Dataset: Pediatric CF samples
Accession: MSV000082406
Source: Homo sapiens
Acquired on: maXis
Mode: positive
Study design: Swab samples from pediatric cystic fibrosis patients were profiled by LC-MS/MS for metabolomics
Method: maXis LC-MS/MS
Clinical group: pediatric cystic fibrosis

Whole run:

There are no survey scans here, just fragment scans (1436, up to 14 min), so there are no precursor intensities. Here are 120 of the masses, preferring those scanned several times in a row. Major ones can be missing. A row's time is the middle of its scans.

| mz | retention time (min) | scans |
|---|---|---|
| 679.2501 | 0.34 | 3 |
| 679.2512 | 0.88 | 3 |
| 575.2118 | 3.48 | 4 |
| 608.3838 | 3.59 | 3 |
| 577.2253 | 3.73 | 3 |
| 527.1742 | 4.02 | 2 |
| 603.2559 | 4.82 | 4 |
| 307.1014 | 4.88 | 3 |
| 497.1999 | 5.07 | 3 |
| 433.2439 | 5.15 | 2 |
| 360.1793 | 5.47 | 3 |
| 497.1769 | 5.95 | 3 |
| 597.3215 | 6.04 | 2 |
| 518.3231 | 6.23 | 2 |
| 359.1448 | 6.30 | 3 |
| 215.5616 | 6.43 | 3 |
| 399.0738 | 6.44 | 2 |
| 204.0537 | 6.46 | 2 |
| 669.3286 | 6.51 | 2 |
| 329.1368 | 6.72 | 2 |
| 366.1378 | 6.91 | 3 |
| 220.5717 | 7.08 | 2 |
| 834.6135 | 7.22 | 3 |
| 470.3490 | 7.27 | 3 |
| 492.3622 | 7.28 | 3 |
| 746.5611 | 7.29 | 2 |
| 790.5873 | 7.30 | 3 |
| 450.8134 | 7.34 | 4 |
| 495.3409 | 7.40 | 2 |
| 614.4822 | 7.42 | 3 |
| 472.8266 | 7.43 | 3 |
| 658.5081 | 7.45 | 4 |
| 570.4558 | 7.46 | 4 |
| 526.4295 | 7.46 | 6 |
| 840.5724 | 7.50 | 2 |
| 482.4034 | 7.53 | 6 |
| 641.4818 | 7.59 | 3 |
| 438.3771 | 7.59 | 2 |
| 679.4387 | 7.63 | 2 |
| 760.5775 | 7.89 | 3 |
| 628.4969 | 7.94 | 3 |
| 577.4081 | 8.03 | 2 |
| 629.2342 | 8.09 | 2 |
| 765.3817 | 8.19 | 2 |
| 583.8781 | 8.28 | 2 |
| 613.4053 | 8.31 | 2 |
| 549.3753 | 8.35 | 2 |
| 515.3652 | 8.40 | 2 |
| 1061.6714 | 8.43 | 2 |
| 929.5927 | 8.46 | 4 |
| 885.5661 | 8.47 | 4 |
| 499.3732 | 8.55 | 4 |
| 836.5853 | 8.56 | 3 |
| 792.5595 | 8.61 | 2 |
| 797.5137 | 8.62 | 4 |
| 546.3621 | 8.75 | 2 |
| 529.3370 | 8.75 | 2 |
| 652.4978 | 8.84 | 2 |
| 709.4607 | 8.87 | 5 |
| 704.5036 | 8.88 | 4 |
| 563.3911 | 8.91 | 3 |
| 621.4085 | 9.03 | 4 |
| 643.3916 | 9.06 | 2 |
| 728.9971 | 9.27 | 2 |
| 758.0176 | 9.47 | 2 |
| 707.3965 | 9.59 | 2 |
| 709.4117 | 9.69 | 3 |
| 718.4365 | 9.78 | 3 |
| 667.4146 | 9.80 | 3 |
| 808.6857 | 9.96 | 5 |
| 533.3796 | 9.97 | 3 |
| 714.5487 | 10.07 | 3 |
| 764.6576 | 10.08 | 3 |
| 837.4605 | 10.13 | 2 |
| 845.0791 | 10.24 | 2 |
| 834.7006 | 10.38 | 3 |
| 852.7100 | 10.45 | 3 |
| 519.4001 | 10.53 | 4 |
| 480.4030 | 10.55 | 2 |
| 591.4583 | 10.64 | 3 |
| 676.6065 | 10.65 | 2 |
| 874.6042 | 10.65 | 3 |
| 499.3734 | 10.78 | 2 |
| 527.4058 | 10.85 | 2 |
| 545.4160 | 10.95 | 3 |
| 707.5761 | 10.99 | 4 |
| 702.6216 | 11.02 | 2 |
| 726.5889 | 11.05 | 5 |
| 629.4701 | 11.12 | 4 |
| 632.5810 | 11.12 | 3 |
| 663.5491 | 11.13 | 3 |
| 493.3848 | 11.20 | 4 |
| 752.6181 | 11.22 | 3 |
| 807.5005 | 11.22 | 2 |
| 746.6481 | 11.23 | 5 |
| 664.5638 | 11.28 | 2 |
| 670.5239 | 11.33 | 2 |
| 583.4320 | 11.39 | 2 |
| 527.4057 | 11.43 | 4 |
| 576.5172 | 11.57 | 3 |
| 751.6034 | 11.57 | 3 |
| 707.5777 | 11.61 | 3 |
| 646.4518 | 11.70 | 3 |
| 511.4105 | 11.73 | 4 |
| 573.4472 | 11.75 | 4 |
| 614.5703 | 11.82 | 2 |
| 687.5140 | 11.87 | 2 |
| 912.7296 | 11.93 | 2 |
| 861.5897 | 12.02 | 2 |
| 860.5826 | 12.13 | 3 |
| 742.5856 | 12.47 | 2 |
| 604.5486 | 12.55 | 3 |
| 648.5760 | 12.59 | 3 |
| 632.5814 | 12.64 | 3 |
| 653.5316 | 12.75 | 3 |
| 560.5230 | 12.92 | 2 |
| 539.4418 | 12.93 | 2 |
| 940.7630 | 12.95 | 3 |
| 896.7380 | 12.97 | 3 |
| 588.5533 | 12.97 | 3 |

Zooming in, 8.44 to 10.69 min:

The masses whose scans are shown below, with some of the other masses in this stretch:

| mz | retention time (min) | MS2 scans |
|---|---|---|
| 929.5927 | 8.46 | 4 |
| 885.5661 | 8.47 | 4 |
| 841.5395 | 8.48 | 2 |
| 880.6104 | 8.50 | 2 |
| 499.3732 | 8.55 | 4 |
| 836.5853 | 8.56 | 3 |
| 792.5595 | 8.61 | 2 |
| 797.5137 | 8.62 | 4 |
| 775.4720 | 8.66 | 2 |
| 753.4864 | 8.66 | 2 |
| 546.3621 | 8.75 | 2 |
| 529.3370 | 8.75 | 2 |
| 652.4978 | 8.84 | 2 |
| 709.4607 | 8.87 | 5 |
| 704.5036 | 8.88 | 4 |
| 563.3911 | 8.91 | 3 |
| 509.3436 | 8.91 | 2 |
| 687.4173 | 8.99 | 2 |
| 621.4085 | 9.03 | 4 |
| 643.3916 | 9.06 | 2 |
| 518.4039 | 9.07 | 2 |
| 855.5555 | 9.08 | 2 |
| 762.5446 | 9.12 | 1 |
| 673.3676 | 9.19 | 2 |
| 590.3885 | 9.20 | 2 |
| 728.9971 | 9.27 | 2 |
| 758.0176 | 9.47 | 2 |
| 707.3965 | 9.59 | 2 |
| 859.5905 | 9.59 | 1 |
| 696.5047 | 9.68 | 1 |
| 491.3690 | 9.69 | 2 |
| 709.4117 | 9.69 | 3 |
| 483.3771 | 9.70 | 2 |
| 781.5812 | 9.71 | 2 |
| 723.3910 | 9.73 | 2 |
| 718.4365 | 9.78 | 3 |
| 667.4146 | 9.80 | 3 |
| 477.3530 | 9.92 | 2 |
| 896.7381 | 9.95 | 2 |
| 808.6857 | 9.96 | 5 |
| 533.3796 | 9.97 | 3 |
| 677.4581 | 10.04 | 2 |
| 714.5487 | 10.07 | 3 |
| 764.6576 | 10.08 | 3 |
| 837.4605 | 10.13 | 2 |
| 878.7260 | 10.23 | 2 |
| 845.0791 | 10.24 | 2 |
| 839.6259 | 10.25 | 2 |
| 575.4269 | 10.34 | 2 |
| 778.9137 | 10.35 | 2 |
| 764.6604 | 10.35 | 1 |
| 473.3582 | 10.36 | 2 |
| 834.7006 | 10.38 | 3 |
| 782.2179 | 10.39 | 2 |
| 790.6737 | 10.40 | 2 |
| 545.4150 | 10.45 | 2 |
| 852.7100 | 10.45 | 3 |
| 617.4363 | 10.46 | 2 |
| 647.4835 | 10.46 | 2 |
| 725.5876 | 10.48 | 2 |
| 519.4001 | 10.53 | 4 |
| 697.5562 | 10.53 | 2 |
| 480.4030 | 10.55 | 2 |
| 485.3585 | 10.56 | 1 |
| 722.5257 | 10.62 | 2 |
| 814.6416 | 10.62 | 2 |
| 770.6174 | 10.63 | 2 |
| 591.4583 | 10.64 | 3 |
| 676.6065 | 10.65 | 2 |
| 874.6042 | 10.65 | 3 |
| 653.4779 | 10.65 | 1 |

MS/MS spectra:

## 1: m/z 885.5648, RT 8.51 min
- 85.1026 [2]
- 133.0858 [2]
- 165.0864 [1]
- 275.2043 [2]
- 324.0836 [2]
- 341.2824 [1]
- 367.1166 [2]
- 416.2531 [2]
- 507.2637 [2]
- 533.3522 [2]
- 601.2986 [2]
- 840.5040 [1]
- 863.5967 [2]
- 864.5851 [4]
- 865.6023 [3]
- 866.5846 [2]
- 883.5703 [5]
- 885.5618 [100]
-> Small ions: 133.0858 C6H13O3+.

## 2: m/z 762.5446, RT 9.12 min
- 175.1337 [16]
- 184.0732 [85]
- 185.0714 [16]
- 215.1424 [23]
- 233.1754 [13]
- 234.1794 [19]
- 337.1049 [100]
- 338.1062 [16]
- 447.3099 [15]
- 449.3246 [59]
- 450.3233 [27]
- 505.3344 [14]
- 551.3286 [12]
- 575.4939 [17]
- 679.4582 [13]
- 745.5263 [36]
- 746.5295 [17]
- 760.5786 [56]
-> Level 3: PC O-36:7 | C44H76NO7P | [M+H]+. Only the total of carbons and double bonds is known.
Peak assignments:
  184.0732 C5H15NO4P+
  215.1424 C15H19O+
  450.3233 C27H47O3P+•
  679.4582 C38H66NO7P+•

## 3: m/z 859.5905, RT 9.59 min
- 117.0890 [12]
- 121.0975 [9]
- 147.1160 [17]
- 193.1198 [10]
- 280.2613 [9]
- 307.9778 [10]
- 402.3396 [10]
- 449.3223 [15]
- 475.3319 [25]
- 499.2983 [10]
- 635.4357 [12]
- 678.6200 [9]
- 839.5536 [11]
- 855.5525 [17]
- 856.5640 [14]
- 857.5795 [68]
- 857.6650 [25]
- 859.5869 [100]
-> Small ions: 147.1160 C11H15+.

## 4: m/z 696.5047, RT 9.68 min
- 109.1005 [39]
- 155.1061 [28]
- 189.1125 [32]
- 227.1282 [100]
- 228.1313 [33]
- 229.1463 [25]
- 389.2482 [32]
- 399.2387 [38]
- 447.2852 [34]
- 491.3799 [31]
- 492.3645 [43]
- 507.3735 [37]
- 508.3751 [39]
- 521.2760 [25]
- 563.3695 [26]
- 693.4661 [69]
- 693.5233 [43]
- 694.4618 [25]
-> Small ions: 109.1005 C8H13+.

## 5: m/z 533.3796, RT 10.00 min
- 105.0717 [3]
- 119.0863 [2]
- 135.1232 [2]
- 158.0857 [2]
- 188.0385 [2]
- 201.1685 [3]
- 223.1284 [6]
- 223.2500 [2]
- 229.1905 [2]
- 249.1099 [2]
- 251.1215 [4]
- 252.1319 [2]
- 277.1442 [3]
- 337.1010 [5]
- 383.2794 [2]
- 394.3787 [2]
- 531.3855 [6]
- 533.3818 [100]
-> Ion formula probably C30H54NaO6+. Another ion of the same compound would help confirm this.

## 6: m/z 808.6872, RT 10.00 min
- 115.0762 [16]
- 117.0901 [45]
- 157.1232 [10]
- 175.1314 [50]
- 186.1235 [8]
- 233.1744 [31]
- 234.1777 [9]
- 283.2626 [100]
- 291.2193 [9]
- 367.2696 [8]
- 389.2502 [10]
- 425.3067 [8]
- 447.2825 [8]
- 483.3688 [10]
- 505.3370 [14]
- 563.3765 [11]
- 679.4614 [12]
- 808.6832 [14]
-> [M+NH4]+ of C45H90O10; a weak lead is CCCCCCCCCCCCCCCC(=O)OCCOCCOCCOCCOCCOCCOCCOCCOCCCCCCCCCCCCC or something close to it. A better scan would help confirm this. Confidence 0.58.
Peak assignments:
  117.0901 C6H13O2+
  175.1314 C9H19O3+
  233.1744 C12H25O4+
  283.2626 C18H35O2+
  367.2696 C18H39O7+
  808.6832 C45H94NO10+ precursor

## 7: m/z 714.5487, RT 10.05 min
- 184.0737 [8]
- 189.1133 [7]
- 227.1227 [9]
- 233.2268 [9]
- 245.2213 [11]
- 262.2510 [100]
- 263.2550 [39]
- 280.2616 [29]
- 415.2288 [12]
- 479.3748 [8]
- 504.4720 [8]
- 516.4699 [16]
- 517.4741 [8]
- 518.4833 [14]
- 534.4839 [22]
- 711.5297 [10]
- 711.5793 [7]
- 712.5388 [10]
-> C40H76NO9+; most likely C40H75NO9 as [M+H]+. No structure assigned. Confidence 0.93.
Peak assignments:
  233.2268 C17H29+
  262.2510 C18H32N+
  280.2616 C18H34NO+
  516.4699 C38H60+•
  518.4833 C38H62+•
  534.4839 C34H64NO3+

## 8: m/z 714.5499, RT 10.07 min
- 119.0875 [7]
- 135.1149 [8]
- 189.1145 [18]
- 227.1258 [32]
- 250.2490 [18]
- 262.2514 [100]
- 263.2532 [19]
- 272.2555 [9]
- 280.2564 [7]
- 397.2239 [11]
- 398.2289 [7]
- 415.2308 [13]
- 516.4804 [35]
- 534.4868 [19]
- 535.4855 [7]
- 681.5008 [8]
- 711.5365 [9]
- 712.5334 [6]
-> Tentatively the lipid HexCer 34:2;O3 (C40H75NO9, [M+H]+). A better scan would help confirm this. Confidence 0.69.
Peak assignments:
  189.1145 C12H15NO+•
  262.2514 C18H32N+
  415.2308 C21H35O8+
  534.4868 C34H64NO3+
  535.4855 C38H63O+

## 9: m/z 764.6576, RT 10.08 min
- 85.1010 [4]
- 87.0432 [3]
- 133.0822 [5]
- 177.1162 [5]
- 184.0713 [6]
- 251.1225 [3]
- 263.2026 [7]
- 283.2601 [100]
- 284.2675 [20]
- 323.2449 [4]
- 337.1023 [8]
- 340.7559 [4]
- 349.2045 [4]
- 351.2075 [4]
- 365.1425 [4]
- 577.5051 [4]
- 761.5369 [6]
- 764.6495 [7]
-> Ion formula probably C43H90NO9+. A better scan would help confirm this. Some main peaks are unassigned, so the spectrum may be mixed.

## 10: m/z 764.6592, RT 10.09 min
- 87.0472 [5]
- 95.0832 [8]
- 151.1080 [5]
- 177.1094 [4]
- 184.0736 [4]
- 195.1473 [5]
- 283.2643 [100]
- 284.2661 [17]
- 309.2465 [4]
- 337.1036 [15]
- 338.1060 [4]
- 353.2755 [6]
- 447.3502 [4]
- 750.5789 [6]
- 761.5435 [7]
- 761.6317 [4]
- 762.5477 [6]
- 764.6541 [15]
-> Ion formula probably C43H90NO9+. A better scan would help confirm this.

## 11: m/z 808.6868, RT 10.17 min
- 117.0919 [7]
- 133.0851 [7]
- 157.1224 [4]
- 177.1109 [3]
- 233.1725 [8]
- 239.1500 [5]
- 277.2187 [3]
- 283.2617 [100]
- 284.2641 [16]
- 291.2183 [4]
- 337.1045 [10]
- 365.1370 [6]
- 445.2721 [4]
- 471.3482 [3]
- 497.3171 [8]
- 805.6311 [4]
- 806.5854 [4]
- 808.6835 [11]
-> [M+NH4]+ of C45H90O10; a weak lead is CCCCCCCCCCCCCCCC(=O)OCCOCCOCCOCCOCCOCCOCCOCCOCCCCCCCCCCCCC or something close to it. A better scan would help confirm this. Confidence 0.69.
Peak assignments:
  157.1224 C9H17O2+
  283.2617 C18H35O2+
  808.6835 C45H94NO10+ precursor

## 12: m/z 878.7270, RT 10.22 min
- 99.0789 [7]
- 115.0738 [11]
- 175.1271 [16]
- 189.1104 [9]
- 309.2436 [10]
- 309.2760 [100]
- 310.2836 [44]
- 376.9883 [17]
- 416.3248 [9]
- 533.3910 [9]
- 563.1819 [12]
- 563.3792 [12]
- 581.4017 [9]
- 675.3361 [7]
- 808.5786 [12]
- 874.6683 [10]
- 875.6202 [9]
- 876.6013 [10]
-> Not annotated.

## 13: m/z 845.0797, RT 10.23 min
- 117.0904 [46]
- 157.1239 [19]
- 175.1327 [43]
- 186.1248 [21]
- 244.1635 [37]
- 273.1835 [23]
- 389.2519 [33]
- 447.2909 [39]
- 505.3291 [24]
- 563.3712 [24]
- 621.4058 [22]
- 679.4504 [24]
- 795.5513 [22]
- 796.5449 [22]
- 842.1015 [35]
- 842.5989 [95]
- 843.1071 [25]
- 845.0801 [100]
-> Unassigned.

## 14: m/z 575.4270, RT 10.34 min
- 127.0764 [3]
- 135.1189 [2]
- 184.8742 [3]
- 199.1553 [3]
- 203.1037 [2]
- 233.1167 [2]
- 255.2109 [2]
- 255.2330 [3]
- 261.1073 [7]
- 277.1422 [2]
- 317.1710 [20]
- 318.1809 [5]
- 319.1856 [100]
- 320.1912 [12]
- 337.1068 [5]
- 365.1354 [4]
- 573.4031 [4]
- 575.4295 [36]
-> Ion formula probably C33H60NaO6+. Confidence 0.54.
Peak assignments:
  317.1710 C17H26NaO4+
  319.1856 C17H28NaO4+
  575.4295 C33H60NaO6+ precursor

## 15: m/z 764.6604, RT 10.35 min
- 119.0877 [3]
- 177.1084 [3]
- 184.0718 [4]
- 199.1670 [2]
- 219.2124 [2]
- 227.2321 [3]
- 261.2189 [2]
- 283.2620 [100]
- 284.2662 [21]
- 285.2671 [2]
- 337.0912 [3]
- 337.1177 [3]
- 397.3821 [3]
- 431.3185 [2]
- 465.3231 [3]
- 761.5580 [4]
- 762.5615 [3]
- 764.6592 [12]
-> [M+NH4]+ of C43H86O9; a weak lead is CCCCCCCCCCCCCCCC(=O)OCCOCCOCCOCCOCCOCCOCCOCCCCCCCCCCCCC or something close to it. Confidence 0.51.
Peak assignments:
  283.2620 C18H35O2+
  764.6592 C43H90NO9+ precursor

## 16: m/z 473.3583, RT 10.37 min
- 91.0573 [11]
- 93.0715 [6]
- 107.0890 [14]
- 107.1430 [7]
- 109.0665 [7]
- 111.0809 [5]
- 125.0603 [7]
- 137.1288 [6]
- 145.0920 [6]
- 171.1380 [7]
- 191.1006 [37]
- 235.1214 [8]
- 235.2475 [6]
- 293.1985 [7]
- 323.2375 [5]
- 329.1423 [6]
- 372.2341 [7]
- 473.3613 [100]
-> Ion formula probably C28H50NaO4+. Another ion of the same compound would help confirm this.

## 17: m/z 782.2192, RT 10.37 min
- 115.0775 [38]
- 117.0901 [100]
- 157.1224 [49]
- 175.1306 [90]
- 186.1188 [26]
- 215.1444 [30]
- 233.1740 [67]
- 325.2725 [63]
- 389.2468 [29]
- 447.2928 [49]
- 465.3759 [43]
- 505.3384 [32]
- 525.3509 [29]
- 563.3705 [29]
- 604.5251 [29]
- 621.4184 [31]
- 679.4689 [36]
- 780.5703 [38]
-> Small ions: 157.1224 C9H17O2+.

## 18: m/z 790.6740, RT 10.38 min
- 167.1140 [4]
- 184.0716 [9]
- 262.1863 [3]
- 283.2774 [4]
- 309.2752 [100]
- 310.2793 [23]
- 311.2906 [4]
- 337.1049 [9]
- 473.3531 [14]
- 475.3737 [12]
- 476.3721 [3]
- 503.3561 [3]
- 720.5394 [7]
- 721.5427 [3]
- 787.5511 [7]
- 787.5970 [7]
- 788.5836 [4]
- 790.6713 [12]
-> Ion formula probably C45H92NO9+. A better scan would help confirm this. Some main peaks are unassigned, so the spectrum may be mixed.

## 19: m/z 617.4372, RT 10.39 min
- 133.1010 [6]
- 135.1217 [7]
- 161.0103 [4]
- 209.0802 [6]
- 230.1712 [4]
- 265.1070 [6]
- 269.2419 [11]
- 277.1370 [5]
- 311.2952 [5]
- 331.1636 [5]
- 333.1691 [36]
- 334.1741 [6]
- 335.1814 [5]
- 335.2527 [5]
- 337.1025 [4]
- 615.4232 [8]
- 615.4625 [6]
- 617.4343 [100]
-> Ion formula probably C35H62NaO7+. Another ion of the same compound would help confirm this.

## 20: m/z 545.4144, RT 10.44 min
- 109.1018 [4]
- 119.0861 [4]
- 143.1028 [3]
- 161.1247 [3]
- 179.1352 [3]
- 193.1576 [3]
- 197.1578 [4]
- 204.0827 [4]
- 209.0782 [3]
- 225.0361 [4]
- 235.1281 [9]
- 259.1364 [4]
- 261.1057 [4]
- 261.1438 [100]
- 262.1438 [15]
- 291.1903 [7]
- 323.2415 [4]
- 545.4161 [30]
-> Ion formula probably C32H58NaO5+. A better scan would help confirm this.

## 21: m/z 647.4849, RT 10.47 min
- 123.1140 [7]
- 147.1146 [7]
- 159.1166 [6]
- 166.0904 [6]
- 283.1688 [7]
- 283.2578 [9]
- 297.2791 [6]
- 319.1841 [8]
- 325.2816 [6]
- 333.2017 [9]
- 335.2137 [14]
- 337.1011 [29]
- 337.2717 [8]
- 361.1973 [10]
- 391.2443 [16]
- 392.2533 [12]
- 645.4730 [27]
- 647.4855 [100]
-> Small ions: 159.1166 C12H15+.

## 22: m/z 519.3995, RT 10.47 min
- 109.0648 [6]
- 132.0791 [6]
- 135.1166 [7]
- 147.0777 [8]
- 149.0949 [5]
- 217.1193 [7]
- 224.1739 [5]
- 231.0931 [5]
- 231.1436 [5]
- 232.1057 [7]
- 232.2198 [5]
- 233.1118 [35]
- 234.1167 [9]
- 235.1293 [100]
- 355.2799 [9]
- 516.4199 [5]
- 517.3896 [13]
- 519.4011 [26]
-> Small ions: 135.1166 C10H15+, 109.0648 C7H9O+.

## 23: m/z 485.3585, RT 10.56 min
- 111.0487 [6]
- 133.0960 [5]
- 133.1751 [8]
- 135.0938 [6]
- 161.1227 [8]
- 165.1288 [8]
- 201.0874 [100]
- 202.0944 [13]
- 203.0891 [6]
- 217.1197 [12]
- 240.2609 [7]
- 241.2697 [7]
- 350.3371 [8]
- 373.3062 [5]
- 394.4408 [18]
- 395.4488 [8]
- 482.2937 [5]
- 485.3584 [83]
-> C29H50NaO4+; most likely C29H50O4 as [M+Na]+. No structure assigned. Another ion of the same compound would help confirm this. Confidence 0.91.
Peak assignments:
  201.0874 C11H14NaO2+
  217.1197 C12H18NaO2+
  373.3062 C23H42NaO2+
  485.3584 C29H50NaO4+ precursor

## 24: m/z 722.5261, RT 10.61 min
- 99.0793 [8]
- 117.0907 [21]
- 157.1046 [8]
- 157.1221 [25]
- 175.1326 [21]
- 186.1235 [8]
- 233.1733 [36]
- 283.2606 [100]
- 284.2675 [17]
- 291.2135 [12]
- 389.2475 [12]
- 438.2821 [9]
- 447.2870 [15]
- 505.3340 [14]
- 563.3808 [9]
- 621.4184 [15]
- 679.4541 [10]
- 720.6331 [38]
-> Small ions: 157.1221 C9H17O2+, 117.0907 C6H13O2+.

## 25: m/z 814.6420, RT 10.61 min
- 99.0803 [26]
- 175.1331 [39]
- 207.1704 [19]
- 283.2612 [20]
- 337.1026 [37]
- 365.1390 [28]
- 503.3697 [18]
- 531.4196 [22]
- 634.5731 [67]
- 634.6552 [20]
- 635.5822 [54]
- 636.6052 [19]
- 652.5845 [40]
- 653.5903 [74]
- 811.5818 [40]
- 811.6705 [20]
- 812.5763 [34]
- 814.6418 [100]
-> Tentatively the lipid HexCer 40:2;O4 (C46H87NO10, [M+H]+). A better scan would help confirm this. Confidence 0.69.
Peak assignments:
  99.0803 C6H11O+
  175.1331 C9H19O3+
  283.2612 C18H35O2+
  634.5731 C40H76NO4+
  636.6052 C44H78NO+
  652.5845 C40H78NO5+
  814.6418 C46H88NO10+ precursor

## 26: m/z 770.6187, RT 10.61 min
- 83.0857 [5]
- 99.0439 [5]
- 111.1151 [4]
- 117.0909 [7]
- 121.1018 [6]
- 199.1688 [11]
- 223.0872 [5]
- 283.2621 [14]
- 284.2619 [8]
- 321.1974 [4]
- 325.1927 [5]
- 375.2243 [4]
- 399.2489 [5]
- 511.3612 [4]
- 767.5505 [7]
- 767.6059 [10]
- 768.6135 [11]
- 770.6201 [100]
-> Small ions: 117.0909 C6H13O2+, 99.0439 C5H7O2+, 83.0857 C6H11+.

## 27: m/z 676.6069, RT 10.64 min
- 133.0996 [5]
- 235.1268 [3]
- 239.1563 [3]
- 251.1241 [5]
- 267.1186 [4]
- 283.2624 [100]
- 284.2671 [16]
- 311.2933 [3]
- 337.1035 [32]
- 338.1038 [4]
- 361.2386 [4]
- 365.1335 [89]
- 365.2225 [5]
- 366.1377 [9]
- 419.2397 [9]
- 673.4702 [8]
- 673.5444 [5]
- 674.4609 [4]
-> [M+NH4]+ of C39H78O7; probably CCCCCCCCCCCCCCCC(=O)OCCOCCOCCOCCOCCOCCCCCCCCCCCCC or a near isomer.

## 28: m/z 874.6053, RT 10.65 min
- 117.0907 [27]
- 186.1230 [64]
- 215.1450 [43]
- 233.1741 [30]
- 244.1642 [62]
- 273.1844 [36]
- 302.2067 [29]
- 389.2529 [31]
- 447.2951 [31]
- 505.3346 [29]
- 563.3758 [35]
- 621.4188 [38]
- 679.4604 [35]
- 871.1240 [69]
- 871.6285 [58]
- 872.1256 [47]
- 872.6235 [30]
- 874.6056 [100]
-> Small ions: 117.0907 C6H13O2+.

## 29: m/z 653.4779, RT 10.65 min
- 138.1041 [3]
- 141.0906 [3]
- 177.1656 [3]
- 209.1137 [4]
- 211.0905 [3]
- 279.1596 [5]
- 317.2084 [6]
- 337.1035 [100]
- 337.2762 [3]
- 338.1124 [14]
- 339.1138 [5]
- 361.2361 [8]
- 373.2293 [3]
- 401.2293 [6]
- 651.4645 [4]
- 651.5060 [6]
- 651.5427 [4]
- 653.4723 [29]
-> Ion formula probably C39H66NaO6+.

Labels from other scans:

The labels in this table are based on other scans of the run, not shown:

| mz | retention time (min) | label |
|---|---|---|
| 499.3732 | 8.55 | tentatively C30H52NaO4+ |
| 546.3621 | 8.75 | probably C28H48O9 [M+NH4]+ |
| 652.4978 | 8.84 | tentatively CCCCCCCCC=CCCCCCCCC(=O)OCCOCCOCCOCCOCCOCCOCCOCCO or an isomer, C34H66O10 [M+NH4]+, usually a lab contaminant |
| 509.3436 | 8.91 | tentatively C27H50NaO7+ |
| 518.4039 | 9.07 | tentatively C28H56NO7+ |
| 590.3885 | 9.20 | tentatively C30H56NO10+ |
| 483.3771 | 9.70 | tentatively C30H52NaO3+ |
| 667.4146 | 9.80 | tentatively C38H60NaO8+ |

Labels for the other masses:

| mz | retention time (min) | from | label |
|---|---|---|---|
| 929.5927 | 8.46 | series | probably a PEG-type polymer or detergent, in a series with steps of C2H4O |
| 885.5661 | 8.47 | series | probably a PEG-type polymer or detergent, in a series with steps of C2H4O |
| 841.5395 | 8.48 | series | probably a PEG-type polymer or detergent, in a series with steps of C2H4O |
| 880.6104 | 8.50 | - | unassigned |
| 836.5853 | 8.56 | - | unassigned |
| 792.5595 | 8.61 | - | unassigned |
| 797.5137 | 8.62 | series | probably a PEG-type polymer or detergent, in a series with steps of C2H4O |
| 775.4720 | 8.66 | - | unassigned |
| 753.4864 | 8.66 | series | probably a PEG-type polymer or detergent, in a series with steps of C2H4O |
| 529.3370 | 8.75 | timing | probably [M+H]+ of the molecule that gives 546.3621 (C28H48O9) |
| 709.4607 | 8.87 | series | probably a PEG-type polymer or detergent, in a series with steps of C2H4O |
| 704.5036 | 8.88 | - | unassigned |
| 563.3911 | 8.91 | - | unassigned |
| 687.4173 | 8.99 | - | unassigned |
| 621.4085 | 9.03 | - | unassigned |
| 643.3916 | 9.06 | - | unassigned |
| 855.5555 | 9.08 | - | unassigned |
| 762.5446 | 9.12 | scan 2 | PC O-36:7, C44H76NO7P [M+H]+ |
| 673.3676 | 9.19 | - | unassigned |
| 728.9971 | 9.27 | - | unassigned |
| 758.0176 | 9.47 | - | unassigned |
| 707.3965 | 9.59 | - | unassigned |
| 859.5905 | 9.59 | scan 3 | unassigned |
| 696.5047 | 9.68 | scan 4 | unassigned |
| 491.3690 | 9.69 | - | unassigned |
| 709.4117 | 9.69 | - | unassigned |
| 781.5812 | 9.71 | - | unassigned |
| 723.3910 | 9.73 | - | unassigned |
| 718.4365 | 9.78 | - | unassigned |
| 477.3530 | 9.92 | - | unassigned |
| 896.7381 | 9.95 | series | probably a PEG-type polymer or detergent, in a series with steps of C2H4O |
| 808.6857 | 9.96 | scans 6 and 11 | tentatively CCCCCCCCCCCCCCCC(=O)OCCOCCOCCOCCOCCOCCOCCOCCOCCCCCCCCCCCCC or an isomer, C45H90O10 [M+NH4]+, usually a lab contaminant |
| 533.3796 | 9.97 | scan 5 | tentatively C30H54NaO6+ |
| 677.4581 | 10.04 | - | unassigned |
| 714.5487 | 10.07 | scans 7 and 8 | tentatively HexCer 34:2;O3, C40H75NO9 [M+H]+ |
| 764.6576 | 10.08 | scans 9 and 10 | tentatively C43H90NO9+ (the spectrum may be mixed), in a PEG-type series, so probably a contaminant |
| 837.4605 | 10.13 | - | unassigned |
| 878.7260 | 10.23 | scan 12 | unassigned |
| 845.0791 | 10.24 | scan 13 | unassigned |
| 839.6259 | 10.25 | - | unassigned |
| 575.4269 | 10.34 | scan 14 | tentatively C33H60NaO6+ |
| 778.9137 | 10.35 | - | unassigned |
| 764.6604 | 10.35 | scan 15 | tentatively CCCCCCCCCCCCCCCC(=O)OCCOCCOCCOCCOCCOCCOCCOCCCCCCCCCCCCC or an isomer, C43H86O9 [M+NH4]+, usually a lab contaminant |
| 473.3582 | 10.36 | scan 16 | tentatively C28H50NaO4+ |
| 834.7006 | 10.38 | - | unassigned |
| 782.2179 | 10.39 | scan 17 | unassigned |
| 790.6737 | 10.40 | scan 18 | tentatively C45H92NO9+ (the spectrum may be mixed) |
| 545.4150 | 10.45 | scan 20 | tentatively C32H58NaO5+ |
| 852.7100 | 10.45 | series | probably a PEG-type polymer or detergent, in a series with steps of C2H4O |
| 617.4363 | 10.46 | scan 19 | tentatively C35H62NaO7+ |
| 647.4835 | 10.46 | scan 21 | unassigned |
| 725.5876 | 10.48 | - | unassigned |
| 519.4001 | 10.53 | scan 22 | unassigned |
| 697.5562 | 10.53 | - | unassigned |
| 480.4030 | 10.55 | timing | probably [M+NH4]+ of the molecule that gives 485.3585 (C29H50O4) |
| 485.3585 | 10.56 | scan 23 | probably C29H50O4 [M+Na]+ |
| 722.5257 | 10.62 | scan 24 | unassigned |
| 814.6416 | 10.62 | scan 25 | tentatively HexCer 40:2;O4, C46H87NO10 [M+H]+ |
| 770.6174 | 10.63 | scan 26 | unassigned |
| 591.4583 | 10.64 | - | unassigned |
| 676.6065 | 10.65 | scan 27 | likely CCCCCCCCCCCCCCCC(=O)OCCOCCOCCOCCOCCOCCCCCCCCCCCCC or an isomer, C39H78O7 [M+NH4]+, usually a lab contaminant |
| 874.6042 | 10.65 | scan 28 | unassigned |
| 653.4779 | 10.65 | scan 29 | tentatively C39H66NaO6+ |

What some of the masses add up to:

- At 8.75 min, 2 masses probably come from one molecule, C28H48O9: 546.3621 [M+NH4]+ and 529.3370 [M+H]+.
- At 10.56 min, 2 masses probably come from one molecule, C29H50O4: 485.3585 [M+Na]+ and 480.4030 [M+NH4]+.